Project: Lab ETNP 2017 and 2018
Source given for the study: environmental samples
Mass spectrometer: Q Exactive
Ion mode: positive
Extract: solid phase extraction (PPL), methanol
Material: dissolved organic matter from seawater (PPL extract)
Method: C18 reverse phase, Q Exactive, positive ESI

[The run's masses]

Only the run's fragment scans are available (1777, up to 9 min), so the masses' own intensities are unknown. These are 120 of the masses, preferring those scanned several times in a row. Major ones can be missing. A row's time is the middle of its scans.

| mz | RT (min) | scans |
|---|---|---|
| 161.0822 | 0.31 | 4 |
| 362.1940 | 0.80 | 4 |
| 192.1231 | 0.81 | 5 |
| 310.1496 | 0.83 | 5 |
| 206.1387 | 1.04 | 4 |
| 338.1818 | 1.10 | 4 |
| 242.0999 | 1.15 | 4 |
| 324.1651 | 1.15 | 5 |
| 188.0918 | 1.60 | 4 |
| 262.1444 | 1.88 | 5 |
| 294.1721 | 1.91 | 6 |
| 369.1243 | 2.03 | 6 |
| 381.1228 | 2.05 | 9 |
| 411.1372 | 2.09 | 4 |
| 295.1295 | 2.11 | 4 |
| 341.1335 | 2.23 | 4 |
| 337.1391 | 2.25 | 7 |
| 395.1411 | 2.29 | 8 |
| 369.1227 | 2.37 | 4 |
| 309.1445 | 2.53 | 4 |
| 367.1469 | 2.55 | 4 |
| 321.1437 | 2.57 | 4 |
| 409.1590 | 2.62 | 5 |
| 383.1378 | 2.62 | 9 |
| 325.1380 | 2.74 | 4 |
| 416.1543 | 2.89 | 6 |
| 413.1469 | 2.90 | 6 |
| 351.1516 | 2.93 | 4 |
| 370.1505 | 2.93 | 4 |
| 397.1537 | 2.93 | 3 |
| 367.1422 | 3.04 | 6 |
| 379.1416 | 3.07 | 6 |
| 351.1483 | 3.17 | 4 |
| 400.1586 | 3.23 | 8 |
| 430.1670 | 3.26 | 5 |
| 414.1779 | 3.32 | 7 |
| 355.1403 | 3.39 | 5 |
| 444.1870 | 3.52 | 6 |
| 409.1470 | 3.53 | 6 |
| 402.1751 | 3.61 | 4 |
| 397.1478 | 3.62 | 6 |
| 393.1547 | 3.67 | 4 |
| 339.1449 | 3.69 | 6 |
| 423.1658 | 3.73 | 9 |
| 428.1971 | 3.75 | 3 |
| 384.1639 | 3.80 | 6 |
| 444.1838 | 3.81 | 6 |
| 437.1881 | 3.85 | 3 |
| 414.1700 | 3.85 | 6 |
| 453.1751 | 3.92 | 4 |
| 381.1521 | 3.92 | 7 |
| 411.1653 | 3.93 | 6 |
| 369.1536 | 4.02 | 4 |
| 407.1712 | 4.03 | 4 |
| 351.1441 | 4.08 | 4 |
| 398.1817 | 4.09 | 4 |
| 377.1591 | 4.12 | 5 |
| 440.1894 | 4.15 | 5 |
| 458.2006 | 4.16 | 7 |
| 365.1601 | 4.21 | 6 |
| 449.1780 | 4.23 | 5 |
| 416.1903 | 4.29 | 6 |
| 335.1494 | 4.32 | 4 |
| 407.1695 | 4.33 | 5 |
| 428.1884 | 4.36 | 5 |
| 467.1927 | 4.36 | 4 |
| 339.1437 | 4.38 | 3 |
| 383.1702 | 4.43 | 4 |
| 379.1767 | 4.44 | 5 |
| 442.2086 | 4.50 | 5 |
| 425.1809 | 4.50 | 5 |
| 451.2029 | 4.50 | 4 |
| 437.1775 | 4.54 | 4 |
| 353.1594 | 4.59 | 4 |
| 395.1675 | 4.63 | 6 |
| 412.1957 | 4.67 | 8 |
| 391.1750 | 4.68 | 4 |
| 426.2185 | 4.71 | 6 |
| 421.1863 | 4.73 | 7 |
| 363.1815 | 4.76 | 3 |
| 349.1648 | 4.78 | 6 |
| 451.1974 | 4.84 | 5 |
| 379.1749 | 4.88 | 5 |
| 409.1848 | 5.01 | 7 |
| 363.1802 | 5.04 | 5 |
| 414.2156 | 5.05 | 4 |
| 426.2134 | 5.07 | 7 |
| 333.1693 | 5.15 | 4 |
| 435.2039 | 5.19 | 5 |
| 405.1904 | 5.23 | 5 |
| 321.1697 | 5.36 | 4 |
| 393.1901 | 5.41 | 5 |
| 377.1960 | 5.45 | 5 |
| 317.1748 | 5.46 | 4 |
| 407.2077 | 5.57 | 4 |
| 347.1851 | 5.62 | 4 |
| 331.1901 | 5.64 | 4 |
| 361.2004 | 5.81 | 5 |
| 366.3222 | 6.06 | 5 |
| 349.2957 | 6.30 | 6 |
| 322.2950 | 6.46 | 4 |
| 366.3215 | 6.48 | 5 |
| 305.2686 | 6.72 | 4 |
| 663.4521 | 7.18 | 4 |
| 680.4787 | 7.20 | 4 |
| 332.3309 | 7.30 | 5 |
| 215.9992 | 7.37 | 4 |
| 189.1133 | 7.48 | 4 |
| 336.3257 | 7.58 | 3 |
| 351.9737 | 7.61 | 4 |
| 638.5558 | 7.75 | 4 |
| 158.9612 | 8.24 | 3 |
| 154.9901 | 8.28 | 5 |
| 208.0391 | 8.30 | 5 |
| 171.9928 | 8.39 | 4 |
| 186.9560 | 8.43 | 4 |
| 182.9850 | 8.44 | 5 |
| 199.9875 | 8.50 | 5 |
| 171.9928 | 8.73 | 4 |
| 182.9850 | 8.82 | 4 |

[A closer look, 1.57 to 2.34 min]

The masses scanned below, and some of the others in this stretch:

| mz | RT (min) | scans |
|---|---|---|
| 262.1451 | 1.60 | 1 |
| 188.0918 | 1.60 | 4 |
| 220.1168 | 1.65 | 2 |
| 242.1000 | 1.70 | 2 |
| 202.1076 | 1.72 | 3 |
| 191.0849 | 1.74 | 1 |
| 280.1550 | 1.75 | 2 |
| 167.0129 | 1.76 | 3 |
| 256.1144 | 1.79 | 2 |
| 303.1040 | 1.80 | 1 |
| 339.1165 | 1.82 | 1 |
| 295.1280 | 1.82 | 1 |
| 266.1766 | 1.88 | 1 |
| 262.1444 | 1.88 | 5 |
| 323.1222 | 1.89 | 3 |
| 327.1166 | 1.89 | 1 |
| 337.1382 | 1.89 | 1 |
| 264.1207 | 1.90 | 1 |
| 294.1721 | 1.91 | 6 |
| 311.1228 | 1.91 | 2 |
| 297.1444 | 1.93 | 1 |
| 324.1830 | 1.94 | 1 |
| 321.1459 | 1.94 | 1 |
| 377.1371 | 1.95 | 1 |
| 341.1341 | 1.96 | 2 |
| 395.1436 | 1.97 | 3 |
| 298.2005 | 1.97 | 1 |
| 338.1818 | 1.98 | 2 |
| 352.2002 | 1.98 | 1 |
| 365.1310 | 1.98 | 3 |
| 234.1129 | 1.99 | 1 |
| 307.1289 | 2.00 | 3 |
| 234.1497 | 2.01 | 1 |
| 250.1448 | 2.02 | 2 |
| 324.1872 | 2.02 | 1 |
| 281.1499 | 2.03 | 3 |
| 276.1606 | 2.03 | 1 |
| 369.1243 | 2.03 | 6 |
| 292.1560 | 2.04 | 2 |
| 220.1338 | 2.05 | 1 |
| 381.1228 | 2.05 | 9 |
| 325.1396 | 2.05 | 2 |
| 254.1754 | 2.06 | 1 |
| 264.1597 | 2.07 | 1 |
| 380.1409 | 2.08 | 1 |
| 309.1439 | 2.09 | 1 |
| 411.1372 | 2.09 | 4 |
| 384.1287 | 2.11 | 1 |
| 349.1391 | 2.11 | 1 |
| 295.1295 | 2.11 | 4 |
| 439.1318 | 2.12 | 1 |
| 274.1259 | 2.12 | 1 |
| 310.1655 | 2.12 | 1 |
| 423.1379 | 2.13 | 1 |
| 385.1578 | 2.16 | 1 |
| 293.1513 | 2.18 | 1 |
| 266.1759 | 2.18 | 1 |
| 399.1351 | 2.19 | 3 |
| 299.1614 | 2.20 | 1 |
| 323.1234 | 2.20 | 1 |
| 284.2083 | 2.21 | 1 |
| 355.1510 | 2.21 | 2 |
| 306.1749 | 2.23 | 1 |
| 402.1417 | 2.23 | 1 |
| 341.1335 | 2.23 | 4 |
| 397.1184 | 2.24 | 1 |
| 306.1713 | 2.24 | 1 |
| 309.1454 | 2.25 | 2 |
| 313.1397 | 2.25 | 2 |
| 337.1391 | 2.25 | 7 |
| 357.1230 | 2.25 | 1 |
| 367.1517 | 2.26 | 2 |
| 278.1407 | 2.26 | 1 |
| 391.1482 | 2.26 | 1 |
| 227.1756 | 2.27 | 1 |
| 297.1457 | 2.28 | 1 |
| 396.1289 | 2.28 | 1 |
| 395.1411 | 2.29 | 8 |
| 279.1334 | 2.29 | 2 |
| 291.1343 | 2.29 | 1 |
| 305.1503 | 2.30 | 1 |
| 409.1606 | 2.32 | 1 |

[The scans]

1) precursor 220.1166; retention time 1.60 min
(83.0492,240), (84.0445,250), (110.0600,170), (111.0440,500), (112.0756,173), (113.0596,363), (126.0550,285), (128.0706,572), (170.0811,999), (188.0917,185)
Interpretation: Likely formula C9H17NO5 ([M+H]+, ion C9H18NO5+). Class: Organooxygen compounds.
Peaks:
  83.0492 = C5H7O+ loss of C4H11NO4
  84.0445 = C4H6NO+ loss of C5H12O4
  110.0600 = C6H8NO+
  111.0440 = C6H7O2+
  112.0756 = C6H10NO+ loss of C3H8O4
  113.0596 = C6H9O2+ loss of C3H9NO3
  126.0550 = C6H8NO2+
  128.0706 = C6H10NO2+ loss of C3H8O3
  170.0811 = C8H12NO3+
  188.0917 = C8H14NO4+ loss of CH4O

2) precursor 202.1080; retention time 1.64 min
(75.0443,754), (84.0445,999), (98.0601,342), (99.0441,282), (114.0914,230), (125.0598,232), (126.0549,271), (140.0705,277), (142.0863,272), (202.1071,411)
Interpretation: The ion is C9H16NO4+.
Peaks:
  75.0443 = C3H7O2+ loss of C6H9NO2
  84.0445 = C4H6NO+ loss of C5H10O3
  98.0601 = C5H8NO+ loss of C4H8O3
  99.0441 = C5H7O2+ loss of C4H9NO2
  114.0914 = C6H12NO+ loss of C3H4O3
  125.0598 = C7H9O2+ loss of C2H7NO2
  126.0549 = C6H8NO2+ loss of C3H8O2
  140.0705 = C7H10NO2+ loss of C2H6O2
  142.0863 = C7H12NO2+ loss of C2H4O2
  202.1071 = C9H16NO4+ precursor

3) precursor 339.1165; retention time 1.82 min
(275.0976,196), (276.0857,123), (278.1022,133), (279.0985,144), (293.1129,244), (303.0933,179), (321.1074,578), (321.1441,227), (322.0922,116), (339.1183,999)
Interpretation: No confident formula. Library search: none.

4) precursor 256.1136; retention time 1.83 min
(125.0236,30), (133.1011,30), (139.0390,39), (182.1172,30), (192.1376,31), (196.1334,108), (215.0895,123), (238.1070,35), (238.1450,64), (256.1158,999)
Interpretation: No confident formula. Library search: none.

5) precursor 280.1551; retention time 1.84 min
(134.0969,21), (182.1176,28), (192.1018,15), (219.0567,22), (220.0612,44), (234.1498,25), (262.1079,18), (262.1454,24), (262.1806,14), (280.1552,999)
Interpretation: Best ion formula, uncertain: C15H22NO4+.

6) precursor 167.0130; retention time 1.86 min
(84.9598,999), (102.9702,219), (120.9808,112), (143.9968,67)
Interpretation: Likely inorganic or metal-containing ion.

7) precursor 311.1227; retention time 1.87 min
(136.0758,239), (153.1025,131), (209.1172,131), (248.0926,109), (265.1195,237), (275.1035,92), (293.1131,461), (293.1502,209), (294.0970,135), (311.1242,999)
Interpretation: Tentatively NC(=O)CCC(NC(Cc1ccc(O)cc1)C(=O)O)C(=O)O or a related isomer (C14H18N2O6, [M+H]+). Class: Carboxylic acids and derivatives.
Peaks:
  136.0758 = C8H10NO+ loss of C6H9NO5
  153.1025 = C8H13N2O+ loss of C6H6O5
  209.1172 = C12H17O3+ loss of C2H2N2O3
  248.0926 = C13H14NO4+ loss of CH5NO2
  275.1035 = C14H15N2O4+ loss of 2 H2O
  293.1131 = C14H17N2O5+ loss of H2O
  294.0970 = C14H16NO6+ loss of NH3
  311.1242 = C14H19N2O6+ precursor
Structure candidates for C14H18N2O6 [M+H]+, most likely first:
  NC(=O)CCC(NC(Cc1ccc(O)cc1)C(=O)O)C(=O)O, p=17%
  other, p=83%

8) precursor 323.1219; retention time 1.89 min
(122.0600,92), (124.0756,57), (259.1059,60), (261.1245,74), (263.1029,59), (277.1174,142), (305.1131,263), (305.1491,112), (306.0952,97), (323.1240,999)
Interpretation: Neutral losses: NH3 to 306.0952, CH2O2 to 277.1174, CH2O2 + H2O to 259.1059. Fragments with one fitting formula: 124.0756 C7H10NO+, 122.0600 C7H8NO+. No confident formula. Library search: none.

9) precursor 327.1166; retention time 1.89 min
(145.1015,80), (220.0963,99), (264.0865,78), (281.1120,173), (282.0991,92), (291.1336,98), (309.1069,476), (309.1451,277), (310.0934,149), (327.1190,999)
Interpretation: Neutral losses: H2O to 309.1069, CH2O2 to 281.1120. Fragments with one fitting formula: 145.1015 C11H13+. No confident formula. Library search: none.

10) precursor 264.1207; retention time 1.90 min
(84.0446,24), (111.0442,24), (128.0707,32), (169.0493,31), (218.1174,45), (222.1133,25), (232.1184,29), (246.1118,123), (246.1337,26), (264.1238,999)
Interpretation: Best ion formula, uncertain: C14H18NO4+.
Peaks:
  84.0446 = C4H6NO+ loss of C10H12O3
  111.0442 = C6H7O2+ loss of C8H11NO2
  128.0707 = C6H10NO2+ loss of C8H8O2
  169.0493 = C8H9O4+ loss of C6H9N
  218.1174 = C13H16NO2+ loss of CH2O2
  222.1133 = C12H16NO3+ loss of C2H2O
  246.1118 = C14H16NO3+ loss of H2O
  264.1238 = C14H18NO4+ precursor

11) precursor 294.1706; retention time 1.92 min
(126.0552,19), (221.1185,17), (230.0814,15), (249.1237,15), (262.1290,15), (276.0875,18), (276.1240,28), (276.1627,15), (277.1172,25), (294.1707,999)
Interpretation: Best ion formula, uncertain: C16H24NO4+. This scan alone may not settle the call.

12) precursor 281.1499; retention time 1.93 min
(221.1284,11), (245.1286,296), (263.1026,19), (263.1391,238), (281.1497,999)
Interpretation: The ion is C14H21N2O4+.
Peaks:
  245.1286 = C14H17N2O2+ loss of 2 H2O
  263.1391 = C14H19N2O3+ loss of H2O
  281.1497 = C14H21N2O4+ precursor
Structure candidates for C14H20N2O4 [M+H]+, most likely first:
  NCCCC(NC(Cc1ccccc1)C(=O)O)C(=O)O, p=16%
  2,5-bis(propylamino)terephthalic acid, CCCNc1cc(C(=O)O)c(NCCC)cc1C(=O)O, p=9%
  other, p=75%

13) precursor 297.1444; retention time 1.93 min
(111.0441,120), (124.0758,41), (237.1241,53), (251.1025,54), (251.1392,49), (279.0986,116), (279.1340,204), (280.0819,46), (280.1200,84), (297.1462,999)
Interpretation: Best ion formula, uncertain: C14H21N2O5+.
Peaks:
  111.0441 = C6H7O2+ loss of C8H14N2O3
  124.0758 = C7H10NO+ loss of C7H11NO4
  237.1241 = C12H17N2O3+ loss of C2H4O2
  251.1025 = C12H15N2O4+ loss of C2H6O
  251.1392 = C13H19N2O3+ loss of CH2O2
  279.1340 = C14H19N2O4+ loss of H2O
  297.1462 = C14H21N2O5+ precursor

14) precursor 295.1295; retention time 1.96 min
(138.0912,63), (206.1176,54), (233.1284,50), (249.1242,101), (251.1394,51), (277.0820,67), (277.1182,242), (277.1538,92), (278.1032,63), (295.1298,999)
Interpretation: The ion is C14H19N2O5+.
Peaks:
  138.0912 = C8H12NO+ loss of C6H7NO4
  206.1176 = C12H16NO2+ loss of C2H3NO3
  233.1284 = C13H17N2O2+ loss of CH2O3
  249.1242 = C13H17N2O3+ loss of CH2O2
  251.1394 = C13H19N2O3+ loss of CO2
  277.1182 = C14H17N2O4+ loss of H2O
  278.1032 = C14H16NO5+ loss of NH3
  295.1298 = C14H19N2O5+ precursor

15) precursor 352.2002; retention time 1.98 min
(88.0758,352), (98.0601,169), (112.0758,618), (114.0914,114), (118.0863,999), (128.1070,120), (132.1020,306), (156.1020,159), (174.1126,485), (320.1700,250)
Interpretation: Fragments with one fitting formula: 174.1126 C8H16NO3+, 156.1020 C8H14NO2+, 132.1020 C6H14NO2+, 128.1070 C7H14NO+, 118.0863 C5H12NO2+, 114.0914 C6H12NO+, 112.0758 C6H10NO+, 98.0601 C5H8NO+, 88.0758 C4H10NO+. No confident formula. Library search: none.

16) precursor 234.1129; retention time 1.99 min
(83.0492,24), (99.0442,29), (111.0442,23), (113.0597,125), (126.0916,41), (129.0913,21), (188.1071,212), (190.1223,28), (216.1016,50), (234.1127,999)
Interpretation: The ion is C13H16NO3+.
Peaks:
  83.0492 = C5H7O+ loss of C8H9NO2
  99.0442 = C5H7O2+ loss of C8H9NO
  111.0442 = C6H7O2+ loss of C7H9NO
  113.0597 = C6H9O2+ loss of C7H7NO
  126.0916 = C7H12NO+ loss of C6H4O2
  129.0913 = C7H13O2+ loss of C6H3NO
  188.1071 = C12H14NO+ loss of CH2O2
  190.1223 = C12H16NO+ loss of CO2
  216.1016 = C13H14NO2+ loss of H2O
  234.1127 = C13H16NO3+ precursor

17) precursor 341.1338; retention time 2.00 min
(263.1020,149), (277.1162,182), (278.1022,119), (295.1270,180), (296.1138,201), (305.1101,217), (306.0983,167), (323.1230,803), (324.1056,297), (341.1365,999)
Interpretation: The ion is C15H21N2O7+.
Peaks:
  263.1020 = C13H15N2O4+ loss of C2H6O3
  278.1022 = C14H16NO5+ loss of CH5NO2
  296.1138 = C14H18NO6+ loss of CH3NO
  306.0983 = C15H16NO6+ loss of H2O + NH3
  323.1230 = C15H19N2O6+ loss of H2O
  341.1365 = C15H21N2O7+ precursor

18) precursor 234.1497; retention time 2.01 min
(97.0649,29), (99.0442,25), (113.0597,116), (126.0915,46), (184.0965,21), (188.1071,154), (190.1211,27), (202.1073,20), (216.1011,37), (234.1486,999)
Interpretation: The ion is C14H20NO2+.
Peaks:
  97.0649 = C6H9O+ loss of C8H11NO
  99.0442 = C5H7O2+ loss of C9H13N
  113.0597 = C6H9O2+ loss of C8H11N
  126.0915 = C7H12NO+ loss of C7H8O
  188.1071 = C12H14NO+ loss of C2H6O
  234.1486 = C14H20NO2+ precursor

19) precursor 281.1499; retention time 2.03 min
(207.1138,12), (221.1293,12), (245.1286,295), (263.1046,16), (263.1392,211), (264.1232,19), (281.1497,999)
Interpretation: The ion is C14H21N2O4+.
Peaks:
  221.1293 = C12H17N2O2+ loss of C2H4O2
  245.1286 = C14H17N2O2+ loss of 2 H2O
  263.1392 = C14H19N2O3+ loss of H2O
  264.1232 = C14H18NO4+ loss of NH3
  281.1497 = C14H21N2O4+ precursor
Structure candidates for C14H20N2O4 [M+H]+, most likely first:
  NCCCC(NC(Cc1ccccc1)C(=O)O)C(=O)O, p=16%
  2,5-bis(propylamino)terephthalic acid, CCCNc1cc(C(=O)O)c(NCCC)cc1C(=O)O, p=9%
  other, p=75%

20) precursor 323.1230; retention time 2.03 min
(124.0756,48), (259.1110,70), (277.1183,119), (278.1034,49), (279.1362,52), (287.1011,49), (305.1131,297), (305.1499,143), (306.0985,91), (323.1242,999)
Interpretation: The ion is C15H19N2O6+.
Peaks:
  124.0756 = C7H10NO+ loss of C8H9NO5
  277.1183 = C14H17N2O4+ loss of CH2O2
  305.1131 = C15H17N2O5+ loss of H2O
  323.1242 = C15H19N2O6+ precursor

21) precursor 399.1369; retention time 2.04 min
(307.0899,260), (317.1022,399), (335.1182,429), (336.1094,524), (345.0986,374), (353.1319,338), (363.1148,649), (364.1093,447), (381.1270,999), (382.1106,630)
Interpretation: Best formula C21H22N2O4S as [M+H]+; not identified further.
Peaks:
  307.0899 = C18H15N2OS+ loss of C3H8O3
  335.1182 = C17H21NO4S+•
  336.1094 = C19H16N2O4+•
  353.1319 = C20H21N2O2S+ loss of CH2O2
  363.1148 = C21H19N2O2S+ loss of 2 H2O
  381.1270 = C21H21N2O3S+ loss of H2O
  382.1106 = C21H20NO4S+ loss of NH3

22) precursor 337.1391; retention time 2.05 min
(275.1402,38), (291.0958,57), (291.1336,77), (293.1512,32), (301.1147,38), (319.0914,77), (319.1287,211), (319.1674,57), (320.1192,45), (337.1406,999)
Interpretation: The ion is C16H21N2O6+.
Peaks:
  291.1336 = C15H19N2O4+ loss of CH2O2
  319.1287 = C16H19N2O5+ loss of H2O
  337.1406 = C16H21N2O6+ precursor

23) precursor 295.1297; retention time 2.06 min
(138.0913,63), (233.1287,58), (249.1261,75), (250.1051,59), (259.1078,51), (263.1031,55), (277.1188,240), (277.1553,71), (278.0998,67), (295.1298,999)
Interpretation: The ion is C14H19N2O5+.
Peaks:
  138.0913 = C8H12NO+ loss of C6H7NO4
  233.1287 = C13H17N2O2+ loss of CH2O3
  259.1078 = C14H15N2O3+ loss of 2 H2O
  263.1031 = C13H15N2O4+ loss of CH4O
  277.1188 = C14H17N2O4+ loss of H2O
  295.1298 = C14H19N2O5+ precursor

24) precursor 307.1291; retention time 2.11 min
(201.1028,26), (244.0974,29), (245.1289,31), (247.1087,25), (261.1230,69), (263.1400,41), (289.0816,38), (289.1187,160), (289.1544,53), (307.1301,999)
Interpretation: The ion is C15H19N2O5+.
Peaks:
  201.1028 = C12H13N2O+ loss of C3H6O4
  244.0974 = C14H14NO3+ loss of CH5NO2
  245.1289 = C14H17N2O2+ loss of CH2O3
  261.1230 = C14H17N2O3+ loss of CH2O2
  289.1187 = C15H17N2O4+ loss of H2O
  307.1301 = C15H19N2O5+ precursor

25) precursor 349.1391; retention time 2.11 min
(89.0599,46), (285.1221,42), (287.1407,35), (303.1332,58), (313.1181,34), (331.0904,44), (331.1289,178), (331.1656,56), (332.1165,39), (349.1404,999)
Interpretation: The ion is C17H21N2O6+.
Peaks:
  89.0599 = C4H9O2+
  303.1332 = C16H19N2O4+ loss of CH2O2
  313.1181 = C17H17N2O4+ loss of 2 H2O
  331.1289 = C17H19N2O5+ loss of H2O
  349.1404 = C17H21N2O6+ precursor

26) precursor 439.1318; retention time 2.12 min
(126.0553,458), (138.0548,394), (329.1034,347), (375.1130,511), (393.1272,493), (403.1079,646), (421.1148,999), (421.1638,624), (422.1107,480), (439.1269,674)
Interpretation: Best ion formula, uncertain: C23H23N2O5S+.
Peaks:
  126.0553 = C6H8NO2+
  138.0548 = C7H8NO2+
  329.1034 = C21H15NO3+•
  375.1130 = C19H21NO5S+•
  393.1272 = C22H21N2O3S+ loss of CH2O2
  439.1269 = C23H23N2O5S+ precursor

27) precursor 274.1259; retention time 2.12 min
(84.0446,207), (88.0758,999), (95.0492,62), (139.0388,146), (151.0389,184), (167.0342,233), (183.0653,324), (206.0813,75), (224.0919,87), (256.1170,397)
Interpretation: Fragments with one fitting formula: 95.0492 C6H7O+, 88.0758 C4H10NO+, 84.0446 C4H6NO+. Possible markers: 84.0446 (glutamate or glutamine fragment). No confident formula. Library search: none.

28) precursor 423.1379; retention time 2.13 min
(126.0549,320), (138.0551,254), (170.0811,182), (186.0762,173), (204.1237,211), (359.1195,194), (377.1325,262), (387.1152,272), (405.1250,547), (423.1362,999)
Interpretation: Neutral losses: CH2O2 to 377.1325. Fragments with one fitting formula: 170.0811 C8H12NO3+, 138.0551 C7H8NO2+, 126.0549 C6H8NO2+. No confident formula. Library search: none.

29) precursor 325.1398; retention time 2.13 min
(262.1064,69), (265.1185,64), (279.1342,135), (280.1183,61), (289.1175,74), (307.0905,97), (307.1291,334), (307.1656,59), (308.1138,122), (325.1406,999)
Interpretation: The ion is C15H21N2O6+.
Peaks:
  262.1064 = C14H16NO4+ loss of CH5NO2
  265.1185 = C13H17N2O4+ loss of C2H4O2
  279.1342 = C14H19N2O4+ loss of CH2O2
  280.1183 = C14H18NO5+ loss of CH3NO
  289.1175 = C15H17N2O4+ loss of 2 H2O
  307.1291 = C15H19N2O5+ loss of H2O
  308.1138 = C15H18NO6+ loss of NH3
  325.1406 = C15H21N2O6+ precursor

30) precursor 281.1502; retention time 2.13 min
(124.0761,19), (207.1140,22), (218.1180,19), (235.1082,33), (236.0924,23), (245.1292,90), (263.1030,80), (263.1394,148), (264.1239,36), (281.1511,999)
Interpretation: The ion is C14H21N2O4+.
Peaks:
  124.0761 = C7H10NO+ loss of C7H11NO3
  218.1180 = C13H16NO2+ loss of CH5NO2
  235.1082 = C12H15N2O3+ loss of C2H6O
  236.0924 = C12H14NO4+ loss of C2H7N
  245.1292 = C14H17N2O2+ loss of 2 H2O
  263.1394 = C14H19N2O3+ loss of H2O
  264.1239 = C14H18NO4+ loss of NH3
  281.1511 = C14H21N2O4+ precursor

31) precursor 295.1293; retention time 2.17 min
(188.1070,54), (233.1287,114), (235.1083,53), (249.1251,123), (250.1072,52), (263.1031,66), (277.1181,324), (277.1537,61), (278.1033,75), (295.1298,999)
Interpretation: The ion is C14H19N2O5+.
Peaks:
  188.1070 = C12H14NO+ loss of C2H5NO4
  233.1287 = C13H17N2O2+ loss of CH2O3
  235.1083 = C12H15N2O3+ loss of C2H4O2
  250.1072 = C13H16NO4+ loss of CH3NO
  263.1031 = C13H15N2O4+ loss of CH4O
  277.1181 = C14H17N2O4+ loss of H2O
  295.1298 = C14H19N2O5+ precursor

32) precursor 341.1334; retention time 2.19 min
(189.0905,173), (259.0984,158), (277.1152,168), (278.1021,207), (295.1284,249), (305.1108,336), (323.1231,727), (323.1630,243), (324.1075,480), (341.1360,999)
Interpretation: The ion is C15H21N2O7+.
Peaks:
  189.0905 = C12H13O2+ loss of C3H8N2O5
  278.1021 = C14H16NO5+ loss of CH5NO2
  295.1284 = C14H19N2O5+ loss of CH2O2
  323.1231 = C15H19N2O6+ loss of H2O
  324.1075 = C15H18NO7+ loss of NH3
  341.1360 = C15H21N2O7+ precursor

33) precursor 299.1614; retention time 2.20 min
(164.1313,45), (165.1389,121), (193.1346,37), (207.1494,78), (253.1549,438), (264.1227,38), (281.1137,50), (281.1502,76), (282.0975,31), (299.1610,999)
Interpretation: The ion is C14H23N2O5+.
Peaks:
  164.1313 = C10H16N2+•
  165.1389 = C10H17N2+ loss of C4H6O5
  207.1494 = C12H19N2O+ loss of C2H4O4
  253.1549 = C13H21N2O3+ loss of CH2O2
  264.1227 = C14H18NO4+ loss of H2O + NH3
  281.1502 = C14H21N2O4+ loss of H2O
  299.1610 = C14H23N2O5+ precursor

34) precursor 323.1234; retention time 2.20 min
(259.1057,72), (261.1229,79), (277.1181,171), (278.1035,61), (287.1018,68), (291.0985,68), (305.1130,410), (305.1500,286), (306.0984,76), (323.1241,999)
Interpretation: The ion is C15H19N2O6+.
Peaks:
  259.1057 = C11H17NO6+•
  261.1229 = C14H17N2O3+ loss of CH2O3
  277.1181 = C14H17N2O4+ loss of CH2O2
  287.1018 = C15H15N2O4+ loss of 2 H2O
  291.0985 = C14H15N2O5+ loss of CH4O
  305.1130 = C15H17N2O5+ loss of H2O
  323.1241 = C15H19N2O6+ precursor

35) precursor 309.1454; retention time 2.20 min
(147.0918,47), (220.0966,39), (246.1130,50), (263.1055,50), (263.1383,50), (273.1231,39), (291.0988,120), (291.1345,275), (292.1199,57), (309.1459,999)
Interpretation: The ion is C15H21N2O5+.
Peaks:
  147.0918 = C9H11N2+ loss of C6H10O5
  220.0966 = C12H14NO3+ loss of C3H7NO2
  246.1130 = C14H16NO3+ loss of CH5NO2
  263.1383 = C14H19N2O3+ loss of CH2O2
  273.1231 = C15H17N2O3+ loss of 2 H2O
  291.1345 = C15H19N2O4+ loss of H2O
  309.1459 = C15H21N2O5+ precursor

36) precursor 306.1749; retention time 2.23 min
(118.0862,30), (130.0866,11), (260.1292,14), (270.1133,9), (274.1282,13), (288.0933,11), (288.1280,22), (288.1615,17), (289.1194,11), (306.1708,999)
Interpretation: Fragments with one fitting formula: 130.0866 C6H12NO2+, 118.0862 C5H12NO2+. No confident formula. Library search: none.

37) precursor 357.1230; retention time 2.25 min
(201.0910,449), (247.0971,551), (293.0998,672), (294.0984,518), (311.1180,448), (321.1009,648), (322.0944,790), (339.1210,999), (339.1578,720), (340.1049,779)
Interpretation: Neutral losses: 2 H2O to 321.1009, CH2O2 to 311.1180. No confident formula. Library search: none.

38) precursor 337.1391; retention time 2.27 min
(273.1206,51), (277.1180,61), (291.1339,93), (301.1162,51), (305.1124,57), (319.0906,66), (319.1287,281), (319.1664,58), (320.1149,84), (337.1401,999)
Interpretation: The ion is C16H21N2O6+.
Peaks:
  273.1206 = C12H19NO6+•
  277.1180 = C14H17N2O4+ loss of C2H4O2
  291.1339 = C15H19N2O4+ loss of CH2O2
  305.1124 = C15H17N2O5+ loss of CH4O
  319.1287 = C16H19N2O5+ loss of H2O
  337.1401 = C16H21N2O6+ precursor

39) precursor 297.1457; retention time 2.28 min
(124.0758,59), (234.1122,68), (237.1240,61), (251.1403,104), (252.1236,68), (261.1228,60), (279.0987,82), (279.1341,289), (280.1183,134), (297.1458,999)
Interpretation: The ion is C14H21N2O5+.
Peaks:
  124.0758 = C7H10NO+ loss of C7H11NO4
  234.1122 = C13H16NO3+ loss of CH5NO2
  237.1240 = C12H17N2O3+ loss of C2H4O2
  252.1236 = C13H18NO4+ loss of CH3NO
  261.1228 = C14H17N2O3+ loss of 2 H2O
  279.1341 = C14H19N2O4+ loss of H2O
  280.1183 = C14H18NO5+ loss of NH3
  297.1458 = C14H21N2O5+ precursor

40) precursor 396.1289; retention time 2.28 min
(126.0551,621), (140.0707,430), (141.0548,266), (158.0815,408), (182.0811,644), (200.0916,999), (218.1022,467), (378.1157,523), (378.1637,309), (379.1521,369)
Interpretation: The ion is C18H22NO9+.
Peaks:
  126.0551 = C6H8NO2+
  140.0707 = C7H10NO2+
  141.0548 = C7H9O3+
  158.0815 = C7H12NO3+
  182.0811 = C9H12NO3+
  200.0916 = C9H14NO4+ loss of C9H8O5
  218.1022 = C9H16NO5+ loss of C9H6O4

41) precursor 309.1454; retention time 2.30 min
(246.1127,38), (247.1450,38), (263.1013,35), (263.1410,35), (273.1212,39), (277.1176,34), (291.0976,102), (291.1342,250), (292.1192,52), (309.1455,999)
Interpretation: The ion is C15H21N2O5+.
Peaks:
  246.1127 = C14H16NO3+ loss of CH5NO2
  247.1450 = C14H19N2O2+ loss of CH2O3
  277.1176 = C14H17N2O4+ loss of CH4O
  291.1342 = C15H19N2O4+ loss of H2O
  309.1455 = C15H21N2O5+ precursor

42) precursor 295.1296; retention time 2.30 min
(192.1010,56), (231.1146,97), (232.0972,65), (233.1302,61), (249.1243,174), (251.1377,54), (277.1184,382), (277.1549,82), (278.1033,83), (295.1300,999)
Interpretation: The ion is C14H19N2O5+.
Peaks:
  192.1010 = C11H14NO2+ loss of C3H5NO3
  232.0972 = C13H14NO3+ loss of CH5NO2
  277.1184 = C14H17N2O4+ loss of H2O
  295.1300 = C14H19N2O5+ precursor

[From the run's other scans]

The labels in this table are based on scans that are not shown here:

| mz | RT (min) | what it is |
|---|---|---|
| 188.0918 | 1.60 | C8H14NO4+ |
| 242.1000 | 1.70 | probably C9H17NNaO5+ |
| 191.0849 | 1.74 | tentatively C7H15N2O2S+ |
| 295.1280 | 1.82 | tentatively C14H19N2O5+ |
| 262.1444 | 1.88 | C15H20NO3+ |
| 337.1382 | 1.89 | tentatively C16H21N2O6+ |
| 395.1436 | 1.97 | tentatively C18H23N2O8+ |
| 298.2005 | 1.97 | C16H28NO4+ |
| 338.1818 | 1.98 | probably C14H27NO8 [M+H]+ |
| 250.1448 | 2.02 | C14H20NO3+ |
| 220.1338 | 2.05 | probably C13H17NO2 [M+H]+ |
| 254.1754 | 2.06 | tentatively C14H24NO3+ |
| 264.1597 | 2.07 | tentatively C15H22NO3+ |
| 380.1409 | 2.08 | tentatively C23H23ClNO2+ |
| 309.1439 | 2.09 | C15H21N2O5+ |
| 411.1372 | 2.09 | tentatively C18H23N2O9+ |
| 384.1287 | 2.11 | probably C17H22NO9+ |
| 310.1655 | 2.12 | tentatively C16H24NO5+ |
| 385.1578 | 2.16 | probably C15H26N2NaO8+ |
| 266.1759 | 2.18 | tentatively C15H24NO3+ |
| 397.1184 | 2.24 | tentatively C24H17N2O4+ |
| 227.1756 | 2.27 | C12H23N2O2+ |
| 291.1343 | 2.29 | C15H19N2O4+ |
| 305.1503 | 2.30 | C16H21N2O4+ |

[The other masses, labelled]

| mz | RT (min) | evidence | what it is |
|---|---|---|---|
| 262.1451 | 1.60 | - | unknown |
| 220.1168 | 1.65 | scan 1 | probably C9H17NO5 [M+H]+ |
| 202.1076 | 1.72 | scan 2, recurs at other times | C9H16NO4+ (perhaps background, or a peak's tail) |
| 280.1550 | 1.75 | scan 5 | tentatively C15H22NO4+ |
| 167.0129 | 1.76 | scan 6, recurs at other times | probably an inorganic or metal-containing ion (perhaps background, or a peak's tail) |
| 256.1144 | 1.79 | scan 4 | unknown |
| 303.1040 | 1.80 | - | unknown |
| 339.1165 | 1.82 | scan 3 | unknown |
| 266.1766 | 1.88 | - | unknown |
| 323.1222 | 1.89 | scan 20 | C15H19N2O6+ |
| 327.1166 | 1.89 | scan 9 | unknown |
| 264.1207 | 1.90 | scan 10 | tentatively C14H18NO4+ |
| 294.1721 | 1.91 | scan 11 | tentatively C16H24NO4+ |
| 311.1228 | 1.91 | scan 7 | tentatively NC(=O)CCC(NC(Cc1ccc(O)cc1)C(=O)O)C(=O)O or an isomer, C14H18N2O6 [M+H]+ |
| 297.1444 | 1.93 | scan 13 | tentatively C14H21N2O5+ |
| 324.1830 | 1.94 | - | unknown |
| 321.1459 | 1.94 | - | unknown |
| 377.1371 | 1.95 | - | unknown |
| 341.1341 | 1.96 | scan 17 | C15H21N2O7+ |
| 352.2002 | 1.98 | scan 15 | unknown |
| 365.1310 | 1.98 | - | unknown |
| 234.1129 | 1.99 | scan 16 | C13H16NO3+ |
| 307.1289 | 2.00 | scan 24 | C15H19N2O5+ |
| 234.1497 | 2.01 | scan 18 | C14H20NO2+ |
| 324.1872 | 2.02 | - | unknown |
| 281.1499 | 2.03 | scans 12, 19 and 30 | C14H21N2O4+ |
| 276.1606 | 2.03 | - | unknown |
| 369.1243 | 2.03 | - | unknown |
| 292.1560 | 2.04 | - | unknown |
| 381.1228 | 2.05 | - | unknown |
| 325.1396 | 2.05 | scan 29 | C15H21N2O6+ |
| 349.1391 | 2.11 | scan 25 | C17H21N2O6+ |
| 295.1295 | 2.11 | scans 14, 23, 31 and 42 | C14H19N2O5+ |
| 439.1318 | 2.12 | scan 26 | tentatively C23H23N2O5S+ |
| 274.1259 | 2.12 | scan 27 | unknown |
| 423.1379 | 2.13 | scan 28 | unknown |
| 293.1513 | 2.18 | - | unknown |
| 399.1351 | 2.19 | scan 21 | probably C21H22N2O4S [M+H]+ |
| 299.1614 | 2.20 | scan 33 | C14H23N2O5+ |
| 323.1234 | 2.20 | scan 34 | C15H19N2O6+ |
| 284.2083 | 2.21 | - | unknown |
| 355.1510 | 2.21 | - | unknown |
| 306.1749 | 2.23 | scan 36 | unknown |
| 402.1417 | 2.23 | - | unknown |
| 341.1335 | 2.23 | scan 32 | C15H21N2O7+ |
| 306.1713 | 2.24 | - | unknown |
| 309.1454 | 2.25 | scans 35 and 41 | C15H21N2O5+ |
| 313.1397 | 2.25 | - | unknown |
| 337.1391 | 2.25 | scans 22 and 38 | C16H21N2O6+ |
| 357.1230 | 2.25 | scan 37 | unknown |
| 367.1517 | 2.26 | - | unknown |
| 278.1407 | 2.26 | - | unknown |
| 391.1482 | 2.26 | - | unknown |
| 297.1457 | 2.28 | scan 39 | C14H21N2O5+ |
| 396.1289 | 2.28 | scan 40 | C18H22NO9+ |
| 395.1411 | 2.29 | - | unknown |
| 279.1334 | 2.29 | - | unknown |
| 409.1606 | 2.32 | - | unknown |